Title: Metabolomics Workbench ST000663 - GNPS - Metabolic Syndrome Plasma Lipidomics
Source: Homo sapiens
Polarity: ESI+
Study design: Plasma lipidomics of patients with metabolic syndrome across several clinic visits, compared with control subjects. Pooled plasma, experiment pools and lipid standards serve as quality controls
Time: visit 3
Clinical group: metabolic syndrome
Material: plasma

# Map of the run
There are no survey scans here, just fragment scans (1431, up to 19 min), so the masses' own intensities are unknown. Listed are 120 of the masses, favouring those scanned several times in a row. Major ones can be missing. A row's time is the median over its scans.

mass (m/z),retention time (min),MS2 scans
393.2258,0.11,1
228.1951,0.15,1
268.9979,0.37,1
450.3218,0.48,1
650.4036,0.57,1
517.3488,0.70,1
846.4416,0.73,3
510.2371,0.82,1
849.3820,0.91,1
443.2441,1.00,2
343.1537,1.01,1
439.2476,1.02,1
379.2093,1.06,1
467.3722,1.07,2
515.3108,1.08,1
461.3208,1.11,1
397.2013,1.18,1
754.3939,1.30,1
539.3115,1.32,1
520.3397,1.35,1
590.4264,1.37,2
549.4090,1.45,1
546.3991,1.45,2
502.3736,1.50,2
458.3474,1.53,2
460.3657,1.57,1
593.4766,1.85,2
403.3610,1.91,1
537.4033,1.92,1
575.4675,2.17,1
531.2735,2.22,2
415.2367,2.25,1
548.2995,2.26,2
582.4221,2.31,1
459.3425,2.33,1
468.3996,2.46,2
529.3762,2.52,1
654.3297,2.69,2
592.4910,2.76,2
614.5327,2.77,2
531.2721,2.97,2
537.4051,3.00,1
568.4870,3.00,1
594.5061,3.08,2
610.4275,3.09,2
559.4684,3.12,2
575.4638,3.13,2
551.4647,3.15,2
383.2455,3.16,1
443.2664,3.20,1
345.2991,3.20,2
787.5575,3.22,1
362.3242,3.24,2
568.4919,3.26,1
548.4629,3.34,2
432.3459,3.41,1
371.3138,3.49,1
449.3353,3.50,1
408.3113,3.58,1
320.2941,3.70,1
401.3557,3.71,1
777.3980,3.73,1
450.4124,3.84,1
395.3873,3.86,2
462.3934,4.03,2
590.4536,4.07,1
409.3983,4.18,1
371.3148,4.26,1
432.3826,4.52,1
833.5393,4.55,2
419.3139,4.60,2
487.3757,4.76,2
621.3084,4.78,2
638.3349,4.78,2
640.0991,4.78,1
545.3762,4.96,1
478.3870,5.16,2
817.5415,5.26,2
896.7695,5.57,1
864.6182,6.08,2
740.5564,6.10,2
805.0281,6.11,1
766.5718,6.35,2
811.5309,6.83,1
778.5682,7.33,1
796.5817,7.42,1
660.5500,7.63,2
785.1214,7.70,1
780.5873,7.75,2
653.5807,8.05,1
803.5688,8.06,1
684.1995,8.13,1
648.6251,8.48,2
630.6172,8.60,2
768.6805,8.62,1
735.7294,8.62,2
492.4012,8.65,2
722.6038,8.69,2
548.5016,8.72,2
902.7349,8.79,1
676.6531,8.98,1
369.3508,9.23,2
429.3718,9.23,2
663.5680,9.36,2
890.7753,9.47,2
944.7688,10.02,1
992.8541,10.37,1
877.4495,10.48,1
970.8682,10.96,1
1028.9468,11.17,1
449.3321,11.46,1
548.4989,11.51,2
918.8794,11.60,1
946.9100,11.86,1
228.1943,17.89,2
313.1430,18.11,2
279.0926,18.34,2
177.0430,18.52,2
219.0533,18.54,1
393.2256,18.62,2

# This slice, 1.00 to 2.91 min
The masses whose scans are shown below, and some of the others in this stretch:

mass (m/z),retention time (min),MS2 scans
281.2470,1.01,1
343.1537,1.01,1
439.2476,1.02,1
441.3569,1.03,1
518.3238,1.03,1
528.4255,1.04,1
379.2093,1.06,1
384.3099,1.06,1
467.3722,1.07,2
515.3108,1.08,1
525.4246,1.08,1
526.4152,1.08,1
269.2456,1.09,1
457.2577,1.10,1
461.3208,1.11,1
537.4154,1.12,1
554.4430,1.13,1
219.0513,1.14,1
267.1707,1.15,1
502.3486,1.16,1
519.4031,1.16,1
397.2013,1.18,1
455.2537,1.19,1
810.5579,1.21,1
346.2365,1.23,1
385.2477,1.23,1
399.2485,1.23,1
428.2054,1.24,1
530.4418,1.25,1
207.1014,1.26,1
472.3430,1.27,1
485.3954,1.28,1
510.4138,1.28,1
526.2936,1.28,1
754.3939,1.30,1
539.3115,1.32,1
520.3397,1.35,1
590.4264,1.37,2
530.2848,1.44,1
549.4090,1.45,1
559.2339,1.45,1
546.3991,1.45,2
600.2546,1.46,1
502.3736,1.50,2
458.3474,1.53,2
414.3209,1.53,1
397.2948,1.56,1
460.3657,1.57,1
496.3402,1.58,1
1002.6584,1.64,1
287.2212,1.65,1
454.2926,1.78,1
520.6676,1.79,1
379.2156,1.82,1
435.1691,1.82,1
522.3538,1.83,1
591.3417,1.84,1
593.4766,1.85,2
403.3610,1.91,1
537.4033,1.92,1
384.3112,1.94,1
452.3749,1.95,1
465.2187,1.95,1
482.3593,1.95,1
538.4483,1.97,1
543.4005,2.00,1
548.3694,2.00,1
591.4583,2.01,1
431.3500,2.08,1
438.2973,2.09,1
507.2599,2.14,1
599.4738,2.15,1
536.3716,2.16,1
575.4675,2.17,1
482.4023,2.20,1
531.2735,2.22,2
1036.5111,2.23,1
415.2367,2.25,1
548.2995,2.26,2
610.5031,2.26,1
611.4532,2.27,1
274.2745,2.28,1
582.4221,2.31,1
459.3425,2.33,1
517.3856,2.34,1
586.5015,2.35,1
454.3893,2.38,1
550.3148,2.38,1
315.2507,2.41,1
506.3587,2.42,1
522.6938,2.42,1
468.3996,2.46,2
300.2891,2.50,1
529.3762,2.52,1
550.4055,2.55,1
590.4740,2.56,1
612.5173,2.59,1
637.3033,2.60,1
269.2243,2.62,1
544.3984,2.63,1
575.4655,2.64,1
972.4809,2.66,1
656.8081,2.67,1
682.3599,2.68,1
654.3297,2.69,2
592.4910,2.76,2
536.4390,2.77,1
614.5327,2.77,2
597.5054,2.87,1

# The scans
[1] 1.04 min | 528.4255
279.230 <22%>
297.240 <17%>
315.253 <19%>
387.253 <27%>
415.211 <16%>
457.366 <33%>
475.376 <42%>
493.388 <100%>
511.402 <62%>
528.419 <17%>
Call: Mass differences fit NH3 to 511.402, H2O + NH3 to 493.388.

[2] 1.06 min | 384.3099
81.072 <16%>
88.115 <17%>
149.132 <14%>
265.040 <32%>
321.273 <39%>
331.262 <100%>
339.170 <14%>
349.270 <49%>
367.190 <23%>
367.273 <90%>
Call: Best ion formula, uncertain: C22H42NO4+.

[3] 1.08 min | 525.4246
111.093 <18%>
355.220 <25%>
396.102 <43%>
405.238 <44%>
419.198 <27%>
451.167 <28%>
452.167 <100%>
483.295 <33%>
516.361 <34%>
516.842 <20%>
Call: Best ion formula, uncertain: C30H57N2O5+. Another ion of the same compound would help confirm this.

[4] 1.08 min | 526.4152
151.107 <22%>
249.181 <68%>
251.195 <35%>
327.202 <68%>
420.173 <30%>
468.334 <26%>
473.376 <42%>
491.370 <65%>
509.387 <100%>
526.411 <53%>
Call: Fragments with one fitting formula: 151.107 C5H15N2O3+.

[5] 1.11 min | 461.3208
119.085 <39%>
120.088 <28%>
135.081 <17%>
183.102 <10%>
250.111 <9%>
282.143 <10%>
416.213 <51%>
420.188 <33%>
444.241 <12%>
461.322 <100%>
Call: Fragments with one fitting formula: 135.081 C9H11O+, 119.085 C9H11+.

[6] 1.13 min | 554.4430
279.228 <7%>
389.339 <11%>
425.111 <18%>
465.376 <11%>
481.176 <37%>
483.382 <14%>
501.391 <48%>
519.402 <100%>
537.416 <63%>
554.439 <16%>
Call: C32H60NO6+; most likely C32H56O6 as [M+NH4]+. No structure assigned.
Fragment ions:
  389.339 C26H45O2+ (loss of C6H15NO4)
  483.382 C32H51O3+
  501.391 C32H53O4+ (loss of 2 H2O + NH3)
  519.402 C32H55O5+ (loss of H2O + NH3)
  537.416 C32H57O6+ (loss of NH3)
  554.439 C32H60NO6+ precursor

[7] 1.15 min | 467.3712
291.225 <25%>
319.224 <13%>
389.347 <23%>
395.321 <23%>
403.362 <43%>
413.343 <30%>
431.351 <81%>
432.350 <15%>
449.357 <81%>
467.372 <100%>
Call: Best ion formula, uncertain: C28H51O5+. A better scan would help confirm this.

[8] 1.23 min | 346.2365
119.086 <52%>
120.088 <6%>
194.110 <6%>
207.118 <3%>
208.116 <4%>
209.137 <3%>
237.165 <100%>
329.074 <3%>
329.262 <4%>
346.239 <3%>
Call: Fragments with one fitting formula: 119.086 C9H11+. Candidate ion formulas, none certain: C21H32NO3+, score 0.46.

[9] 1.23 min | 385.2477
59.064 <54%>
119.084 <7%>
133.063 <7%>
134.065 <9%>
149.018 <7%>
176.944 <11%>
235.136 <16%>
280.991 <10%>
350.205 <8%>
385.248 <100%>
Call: Best ion formula, uncertain: C20H37N2O3S+. A better scan would help confirm this.

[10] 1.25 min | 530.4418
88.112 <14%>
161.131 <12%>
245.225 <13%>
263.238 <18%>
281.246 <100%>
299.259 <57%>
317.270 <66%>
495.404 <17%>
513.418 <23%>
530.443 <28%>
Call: C30H60NO6+; most likely C30H56O6 as [M+NH4]+. No structure assigned.
Fragment ions:
  245.225 C18H29+
  263.238 C18H31O+
  281.246 C18H33O2+
  299.259 C18H35O3+
  317.270 C18H37O4+
  495.404 C30H55O5+ (loss of H2O + NH3)
  530.443 C30H60NO6+ precursor

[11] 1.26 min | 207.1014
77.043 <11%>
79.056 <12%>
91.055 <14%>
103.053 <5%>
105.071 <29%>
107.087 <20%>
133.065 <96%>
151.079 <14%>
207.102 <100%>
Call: Best ion formula, uncertain: C12H15O3+. The call may need more than this one scan.
Fragment ions:
  91.055 C7H7+ (loss of C5H8O3)
  103.053 C8H7+ (loss of C4H8O3)
  133.065 C9H9O+ (loss of C3H6O2)
  207.102 C12H15O3+ precursor

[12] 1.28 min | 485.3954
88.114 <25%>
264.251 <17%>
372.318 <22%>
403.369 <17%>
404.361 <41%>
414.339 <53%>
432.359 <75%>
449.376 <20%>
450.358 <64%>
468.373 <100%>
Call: Mass differences fit H2O + NH3 to 450.358, 2 H2O to 449.376.

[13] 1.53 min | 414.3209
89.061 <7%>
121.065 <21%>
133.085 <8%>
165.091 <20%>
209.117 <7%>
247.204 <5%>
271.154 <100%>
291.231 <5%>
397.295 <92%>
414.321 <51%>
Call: C23H44NO5+; most likely C23H40O5 as [M+NH4]+. No structure assigned.
Fragment ions:
  121.065 C8H9O+
  165.091 C10H13O2+
  209.117 C12H17O3+
  271.154 C14H23O5+ (loss of C9H21N)
  397.295 C23H41O5+ (loss of NH3)
  414.321 C23H44NO5+ precursor

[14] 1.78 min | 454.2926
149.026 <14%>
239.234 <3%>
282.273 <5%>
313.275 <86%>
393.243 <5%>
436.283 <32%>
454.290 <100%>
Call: Tentatively the lipid LPE 16:0 (C21H44NO7P, [M+H]+).
Fragment ions:
  313.275 C19H37O3+ (loss of C2H8NO4P)
  436.283 C21H43NO6P+ (loss of H2O)
  454.290 C21H45NO7P+ precursor

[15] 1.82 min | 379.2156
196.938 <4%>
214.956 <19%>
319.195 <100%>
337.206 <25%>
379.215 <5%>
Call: Mass differences fit C2H2O to 337.206, C2H4O2 to 319.195.

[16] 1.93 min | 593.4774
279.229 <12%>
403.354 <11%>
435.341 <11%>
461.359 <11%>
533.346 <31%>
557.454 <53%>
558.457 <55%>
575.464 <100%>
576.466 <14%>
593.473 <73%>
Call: Composition C36H65O6+; not identified further. A better scan would help confirm this.
Fragment ions:
  279.229 C18H31O2+
  403.354 C27H47O2+ (loss of C9H18O4)
  461.359 C29H49O4+ (loss of C7H16O2)
  557.454 C36H61O4+ (loss of 2 H2O)
  575.464 C36H63O5+ (loss of H2O)
  593.473 C36H65O6+ precursor

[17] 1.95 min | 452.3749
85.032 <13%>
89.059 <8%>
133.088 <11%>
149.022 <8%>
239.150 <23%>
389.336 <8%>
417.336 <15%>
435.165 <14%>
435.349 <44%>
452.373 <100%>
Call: Mass differences fit NH3 to 435.349. Fragments with one fitting formula: 89.059 C4H9O2+. Commonly read as 89.059 (polyethylene glycol unit), though other structures fit.

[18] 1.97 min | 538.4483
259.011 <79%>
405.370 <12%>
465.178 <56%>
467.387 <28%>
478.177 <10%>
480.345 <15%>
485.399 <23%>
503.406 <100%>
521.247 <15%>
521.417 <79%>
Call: C32H60NO5+; most likely C32H56O5 as [M+NH4]+. No structure assigned.
Fragment ions:
  405.370 C27H49O2+ (loss of C5H11NO3)
  467.387 C32H51O2+
  485.399 C32H53O3+ (loss of 2 H2O + NH3)
  503.406 C32H55O4+ (loss of H2O + NH3)
  521.417 C32H57O5+ (loss of NH3)

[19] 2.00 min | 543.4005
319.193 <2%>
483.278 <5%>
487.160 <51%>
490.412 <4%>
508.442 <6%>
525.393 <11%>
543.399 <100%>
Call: Comes out with scan 18, and together they fit one molecule, C32H56O5, as [M+NH4]+ there and [M+Na]+ here. So this ion is probably C32H56NaO5+.

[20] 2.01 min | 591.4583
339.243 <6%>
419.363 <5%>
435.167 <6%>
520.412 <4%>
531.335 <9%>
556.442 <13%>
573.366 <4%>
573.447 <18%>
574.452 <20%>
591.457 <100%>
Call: Best ion formula, uncertain: C36H63O6+. A better scan would help confirm this.

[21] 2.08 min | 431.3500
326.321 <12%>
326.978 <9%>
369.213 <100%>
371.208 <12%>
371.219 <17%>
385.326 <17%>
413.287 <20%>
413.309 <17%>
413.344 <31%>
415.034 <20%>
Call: Best ion formula, uncertain: C28H47O3+. Possibly formed in the source.

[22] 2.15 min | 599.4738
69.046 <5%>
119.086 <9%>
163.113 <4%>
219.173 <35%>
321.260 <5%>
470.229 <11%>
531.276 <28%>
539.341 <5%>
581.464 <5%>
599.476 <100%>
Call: Mass differences fit H2O to 581.464. Fragments with one fitting formula: 119.086 C9H11+.

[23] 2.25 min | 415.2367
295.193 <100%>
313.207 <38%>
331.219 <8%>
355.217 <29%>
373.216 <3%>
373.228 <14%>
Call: Mass differences fit C2H2O to 373.228, C2H4O2 to 355.217.

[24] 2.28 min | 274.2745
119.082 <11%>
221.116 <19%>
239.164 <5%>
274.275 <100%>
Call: Best ion formula, uncertain: C16H36NO2+. A better scan would help confirm this.

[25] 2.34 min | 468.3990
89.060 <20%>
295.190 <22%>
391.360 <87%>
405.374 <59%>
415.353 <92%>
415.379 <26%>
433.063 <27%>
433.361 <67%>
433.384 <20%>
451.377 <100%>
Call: Mass differences fit H2O + NH3 to 433.361. Fragments with one fitting formula: 89.060 C4H9O2+. Commonly read as 89.060 (polyethylene glycol unit), though other structures fit.

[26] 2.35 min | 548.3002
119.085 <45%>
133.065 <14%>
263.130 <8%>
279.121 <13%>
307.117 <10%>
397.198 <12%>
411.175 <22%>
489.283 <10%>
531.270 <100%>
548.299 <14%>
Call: C33H42NO6+; most likely C33H38O6 as [M+NH4]+. No structure assigned.
Fragment ions:
  119.085 C9H11+
  133.065 C9H9O+
  279.121 C15H19O5+
  307.117 C16H19O6+
  397.198 C24H29O5+ (loss of C9H13NO)
  531.270 C33H39O6+ (loss of NH3)
  548.299 C33H42NO6+ precursor

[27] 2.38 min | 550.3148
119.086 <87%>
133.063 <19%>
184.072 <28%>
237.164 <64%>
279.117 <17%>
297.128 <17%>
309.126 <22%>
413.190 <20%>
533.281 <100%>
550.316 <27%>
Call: Fragments with one fitting formula: 119.086 C9H11+.

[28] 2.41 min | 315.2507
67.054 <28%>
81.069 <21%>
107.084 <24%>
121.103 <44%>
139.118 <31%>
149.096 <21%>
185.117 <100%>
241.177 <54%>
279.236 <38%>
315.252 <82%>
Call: Tentatively Dibutyl sebacate, CCCCOC(=O)CCCCCCCCC(=O)OCCCC or a related isomer (C18H34O4, [M+H]+).

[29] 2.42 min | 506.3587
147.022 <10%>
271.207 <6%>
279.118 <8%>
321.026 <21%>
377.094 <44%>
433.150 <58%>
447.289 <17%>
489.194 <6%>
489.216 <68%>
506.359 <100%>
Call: Best ion formula, uncertain: C26H53NO6P+. Some main peaks are unassigned, so the spectrum may be mixed.

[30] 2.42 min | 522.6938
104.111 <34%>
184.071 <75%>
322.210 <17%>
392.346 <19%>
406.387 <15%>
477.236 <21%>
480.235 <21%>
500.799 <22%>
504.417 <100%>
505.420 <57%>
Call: No annotation.

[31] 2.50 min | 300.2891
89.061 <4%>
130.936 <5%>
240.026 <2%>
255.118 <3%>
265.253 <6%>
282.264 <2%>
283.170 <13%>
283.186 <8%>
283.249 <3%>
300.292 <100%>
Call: Mass differences fit H2O + NH3 to 265.253.

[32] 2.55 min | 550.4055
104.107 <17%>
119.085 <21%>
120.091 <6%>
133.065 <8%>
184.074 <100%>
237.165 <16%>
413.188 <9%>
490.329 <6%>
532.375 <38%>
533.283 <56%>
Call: Fragments with one fitting formula: 119.085 C9H11+, 104.107 C5H14NO+. Commonly read as 104.107 (choline), though other structures fit.

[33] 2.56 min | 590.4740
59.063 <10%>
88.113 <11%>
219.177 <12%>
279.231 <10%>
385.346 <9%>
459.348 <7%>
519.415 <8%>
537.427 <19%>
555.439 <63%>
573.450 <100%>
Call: Best ion formula, uncertain: C36H64NO5+.
Fragment ions:
  279.231 C18H31O2+
  385.346 C27H45O+
  459.348 C29H47O4+ (loss of C7H17NO)
  519.415 C36H55O2+
  537.427 C36H57O3+ (loss of 2 H2O + NH3)
  555.439 C36H59O4+ (loss of H2O + NH3)
  573.450 C36H61O5+ (loss of NH3)

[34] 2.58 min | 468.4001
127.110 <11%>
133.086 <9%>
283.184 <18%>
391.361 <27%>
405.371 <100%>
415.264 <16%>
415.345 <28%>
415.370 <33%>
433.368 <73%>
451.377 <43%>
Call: Mass differences fit NH3 to 451.377. Candidate ion formulas, none certain: C28H54NO4+, score 0.58. Assuming C28H54NO4+: fragments: 451.377 C28H51O4+, 433.368 C28H49O3+, 405.371 C27H49O2+.

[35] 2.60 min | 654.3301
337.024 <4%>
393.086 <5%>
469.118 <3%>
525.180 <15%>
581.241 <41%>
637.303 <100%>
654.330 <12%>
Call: [M+NH4]+ of C33H50O8P2; best candidate, uncertain: CC(C)(C)c1ccc(OP2(=O)OCC3(CO2)COP(=O)(Oc2ccc(C(C)(C)C)cc2C(C)(C)C)OC3)c(C(C)(C)C)c1.
Fragment ions:
  393.086 C15H23O8P2+
  525.180 C25H35O8P2+ (loss of C8H19N)
  581.241 C29H43O8P2+ (loss of C4H11N)
  637.303 C33H51O8P2+ (loss of NH3)
  654.330 C33H54NO8P2+ precursor
Candidates for C33H50O8P2 [M+NH4]+, with the chance of each:
  CC(C)(C)c1ccc(OP2(=O)OCC3(CO2)COP(=O)(Oc2ccc(C(C)(C)C)cc2C(C)(C)C)OC3)c(C(C)(C)C)c1 63%
  not listed 37%

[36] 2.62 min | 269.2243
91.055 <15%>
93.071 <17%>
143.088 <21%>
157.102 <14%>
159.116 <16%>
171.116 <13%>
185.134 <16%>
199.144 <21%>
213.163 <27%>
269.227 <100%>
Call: Composition C20H29+; not identified further.

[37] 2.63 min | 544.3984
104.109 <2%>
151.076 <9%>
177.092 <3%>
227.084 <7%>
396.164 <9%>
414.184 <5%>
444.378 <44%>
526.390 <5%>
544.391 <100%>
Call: Mass differences fit H2O to 526.390. Candidate ion formulas, none certain: C33H54NO5+, score 0.81; C30H58NO5S+, score 0.17. Assuming C33H54NO5+: assigned product ions: 526.390 C33H52NO4+, 227.084 C18H11+, 177.092 C11H13O2+, 151.076 C9H11O2+.

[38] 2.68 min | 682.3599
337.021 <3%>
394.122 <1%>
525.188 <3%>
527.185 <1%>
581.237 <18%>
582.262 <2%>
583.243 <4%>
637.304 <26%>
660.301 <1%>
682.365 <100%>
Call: Best formula C37H44FN9O3 as [M+H]+; not identified further.
Fragment ions:
  525.188 C28H24FN7O3+•
  581.237 C31H30FN8O3+ (loss of C6H15N)
  582.262 C32H33FN7O3+ (loss of C5H12N2)
  637.304 C35H38FN8O3+ (loss of C2H7N)
  682.365 C37H45FN9O3+ precursor

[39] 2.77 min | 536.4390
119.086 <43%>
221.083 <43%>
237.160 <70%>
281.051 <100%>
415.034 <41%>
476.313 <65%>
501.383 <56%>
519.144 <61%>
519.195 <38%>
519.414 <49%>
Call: Mass differences fit NH3 to 519.414. Fragments with one fitting formula: 119.086 C9H11+.

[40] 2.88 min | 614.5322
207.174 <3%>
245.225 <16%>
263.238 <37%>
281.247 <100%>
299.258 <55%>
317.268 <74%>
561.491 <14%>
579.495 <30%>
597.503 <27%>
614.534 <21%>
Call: Composition C36H72NO6+; not identified further.
Fragment ions:
  245.225 C18H29+
  263.238 C18H31O+
  281.247 C18H33O2+
  299.258 C18H35O3+
  317.268 C18H37O4+
  579.495 C36H67O5+ (loss of H2O + NH3)
  614.534 C36H72NO6+ precursor

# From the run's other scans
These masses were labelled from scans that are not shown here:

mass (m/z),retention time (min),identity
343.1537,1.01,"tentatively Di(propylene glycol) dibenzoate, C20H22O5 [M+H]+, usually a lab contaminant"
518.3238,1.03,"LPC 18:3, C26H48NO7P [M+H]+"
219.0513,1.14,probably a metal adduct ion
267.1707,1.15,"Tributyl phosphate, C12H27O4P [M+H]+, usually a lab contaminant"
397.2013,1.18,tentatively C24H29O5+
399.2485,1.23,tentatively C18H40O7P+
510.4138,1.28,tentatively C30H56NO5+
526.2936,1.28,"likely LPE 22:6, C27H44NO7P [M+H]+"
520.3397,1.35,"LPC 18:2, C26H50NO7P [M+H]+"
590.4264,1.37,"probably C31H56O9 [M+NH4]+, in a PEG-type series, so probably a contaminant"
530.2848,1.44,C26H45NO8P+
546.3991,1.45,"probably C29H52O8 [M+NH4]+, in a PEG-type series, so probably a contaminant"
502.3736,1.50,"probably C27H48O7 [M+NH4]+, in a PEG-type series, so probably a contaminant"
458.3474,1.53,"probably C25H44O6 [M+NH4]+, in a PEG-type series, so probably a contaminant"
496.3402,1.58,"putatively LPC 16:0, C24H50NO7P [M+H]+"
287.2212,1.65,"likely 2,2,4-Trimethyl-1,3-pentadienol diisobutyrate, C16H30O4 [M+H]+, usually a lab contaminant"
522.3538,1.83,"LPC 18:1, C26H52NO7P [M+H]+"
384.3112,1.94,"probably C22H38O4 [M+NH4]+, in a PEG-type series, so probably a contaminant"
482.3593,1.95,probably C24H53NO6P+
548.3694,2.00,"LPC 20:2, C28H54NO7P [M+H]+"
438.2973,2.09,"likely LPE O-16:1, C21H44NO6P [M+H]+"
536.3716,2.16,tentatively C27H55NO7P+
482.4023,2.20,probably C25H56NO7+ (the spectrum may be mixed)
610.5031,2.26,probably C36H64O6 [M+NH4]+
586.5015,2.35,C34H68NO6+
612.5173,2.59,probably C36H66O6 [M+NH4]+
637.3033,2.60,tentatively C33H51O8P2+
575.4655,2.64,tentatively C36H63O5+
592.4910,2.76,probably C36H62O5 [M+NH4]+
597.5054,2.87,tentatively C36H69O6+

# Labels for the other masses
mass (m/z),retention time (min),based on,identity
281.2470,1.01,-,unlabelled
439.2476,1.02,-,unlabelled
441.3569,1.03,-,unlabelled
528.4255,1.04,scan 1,unlabelled
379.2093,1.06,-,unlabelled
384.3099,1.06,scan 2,tentatively C22H42NO4+
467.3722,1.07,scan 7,tentatively C28H51O5+
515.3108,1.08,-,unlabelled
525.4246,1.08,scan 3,tentatively C30H57N2O5+
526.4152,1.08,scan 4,unlabelled
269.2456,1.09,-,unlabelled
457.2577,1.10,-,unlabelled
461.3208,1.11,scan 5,unlabelled
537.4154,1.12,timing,probably [M+H]+ of the molecule that gives 554.4430 (C32H56O6)
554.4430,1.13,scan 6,probably C32H56O6 [M+NH4]+
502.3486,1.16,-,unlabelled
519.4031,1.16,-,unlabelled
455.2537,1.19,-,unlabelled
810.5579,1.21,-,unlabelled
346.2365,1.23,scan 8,unlabelled
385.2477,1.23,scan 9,tentatively C20H37N2O3S+
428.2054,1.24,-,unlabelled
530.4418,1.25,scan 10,probably C30H56O6 [M+NH4]+
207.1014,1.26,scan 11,tentatively C12H15O3+
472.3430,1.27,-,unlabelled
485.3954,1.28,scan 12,unlabelled
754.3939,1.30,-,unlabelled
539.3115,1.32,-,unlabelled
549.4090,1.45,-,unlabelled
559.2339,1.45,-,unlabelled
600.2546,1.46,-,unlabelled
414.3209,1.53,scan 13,"probably C23H40O5 [M+NH4]+, in a PEG-type series, so probably a contaminant"
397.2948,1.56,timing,"probably [M+H]+ of the molecule that gives 414.3209 (C23H40O5), in a PEG-type series, so probably a contaminant"
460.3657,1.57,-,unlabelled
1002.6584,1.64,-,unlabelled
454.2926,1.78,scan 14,"tentatively LPE 16:0, C21H44NO7P [M+H]+"
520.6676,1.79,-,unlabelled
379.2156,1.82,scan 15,unlabelled
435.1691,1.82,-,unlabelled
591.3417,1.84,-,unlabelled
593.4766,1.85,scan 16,probably C36H65O6+
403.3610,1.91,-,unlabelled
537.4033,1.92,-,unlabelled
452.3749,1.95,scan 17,unlabelled
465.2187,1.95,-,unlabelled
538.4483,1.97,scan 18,probably C32H56O5 [M+NH4]+
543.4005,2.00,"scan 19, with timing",probably [M+Na]+ of the molecule that gives 538.4483 (C32H56O5)
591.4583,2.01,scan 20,tentatively C36H63O6+
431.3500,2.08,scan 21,tentatively C28H47O3+
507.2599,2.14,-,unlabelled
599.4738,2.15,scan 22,unlabelled
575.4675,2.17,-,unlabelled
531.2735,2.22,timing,probably [M+H]+ of the molecule that gives 548.2995 (C33H38O6)
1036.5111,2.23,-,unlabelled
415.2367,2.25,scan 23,unlabelled
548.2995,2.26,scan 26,probably C33H38O6 [M+NH4]+
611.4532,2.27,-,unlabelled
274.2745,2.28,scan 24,tentatively C16H36NO2+
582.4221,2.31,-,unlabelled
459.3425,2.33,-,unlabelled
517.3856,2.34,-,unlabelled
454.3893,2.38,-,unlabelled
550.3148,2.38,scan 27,unlabelled
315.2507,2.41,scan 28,"tentatively Dibutyl sebacate or an isomer, C18H34O4 [M+H]+, usually a lab contaminant"
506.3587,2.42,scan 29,tentatively C26H53NO6P+ (the spectrum may be mixed)
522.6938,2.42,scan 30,unlabelled
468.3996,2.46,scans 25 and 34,unlabelled
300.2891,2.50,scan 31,unlabelled
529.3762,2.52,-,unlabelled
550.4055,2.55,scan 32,unlabelled
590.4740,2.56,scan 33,tentatively C36H64NO5+
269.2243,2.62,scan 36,probably C20H29+
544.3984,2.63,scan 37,unlabelled
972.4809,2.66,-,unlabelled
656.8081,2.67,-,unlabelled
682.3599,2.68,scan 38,probably C37H44FN9O3 [M+H]+
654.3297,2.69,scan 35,"tentatively CC(C)(C)c1ccc(OP2(=O)OCC3(CO2)COP(=O)(Oc2ccc(C(C)(C)C)cc2C(C)(C)C)OC3)c(C(C)(C)C)c1, C33H50O8P2 [M+NH4]+, usually a lab contaminant"
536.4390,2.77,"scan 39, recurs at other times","unlabelled (perhaps background, or a peak's tail)"
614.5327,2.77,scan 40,C36H72NO6+

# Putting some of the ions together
- At 1.13 min, 2 masses probably come from one molecule, C32H56O6: 554.4430 [M+NH4]+ and 537.4154 [M+H]+.
- At 1.53 min, 2 masses probably come from one molecule, C23H40O5, in a PEG-type series, so probably a contaminant: 414.3209 [M+NH4]+ and 397.2948 [M+H]+.
- At 1.97 min, 2 masses probably come from one molecule, C32H56O5: 538.4483 [M+NH4]+ and 543.4005 [M+Na]+.
- At 2.26 min, 2 masses probably come from one molecule, C33H38O6: 548.2995 [M+NH4]+ and 531.2735 [M+H]+.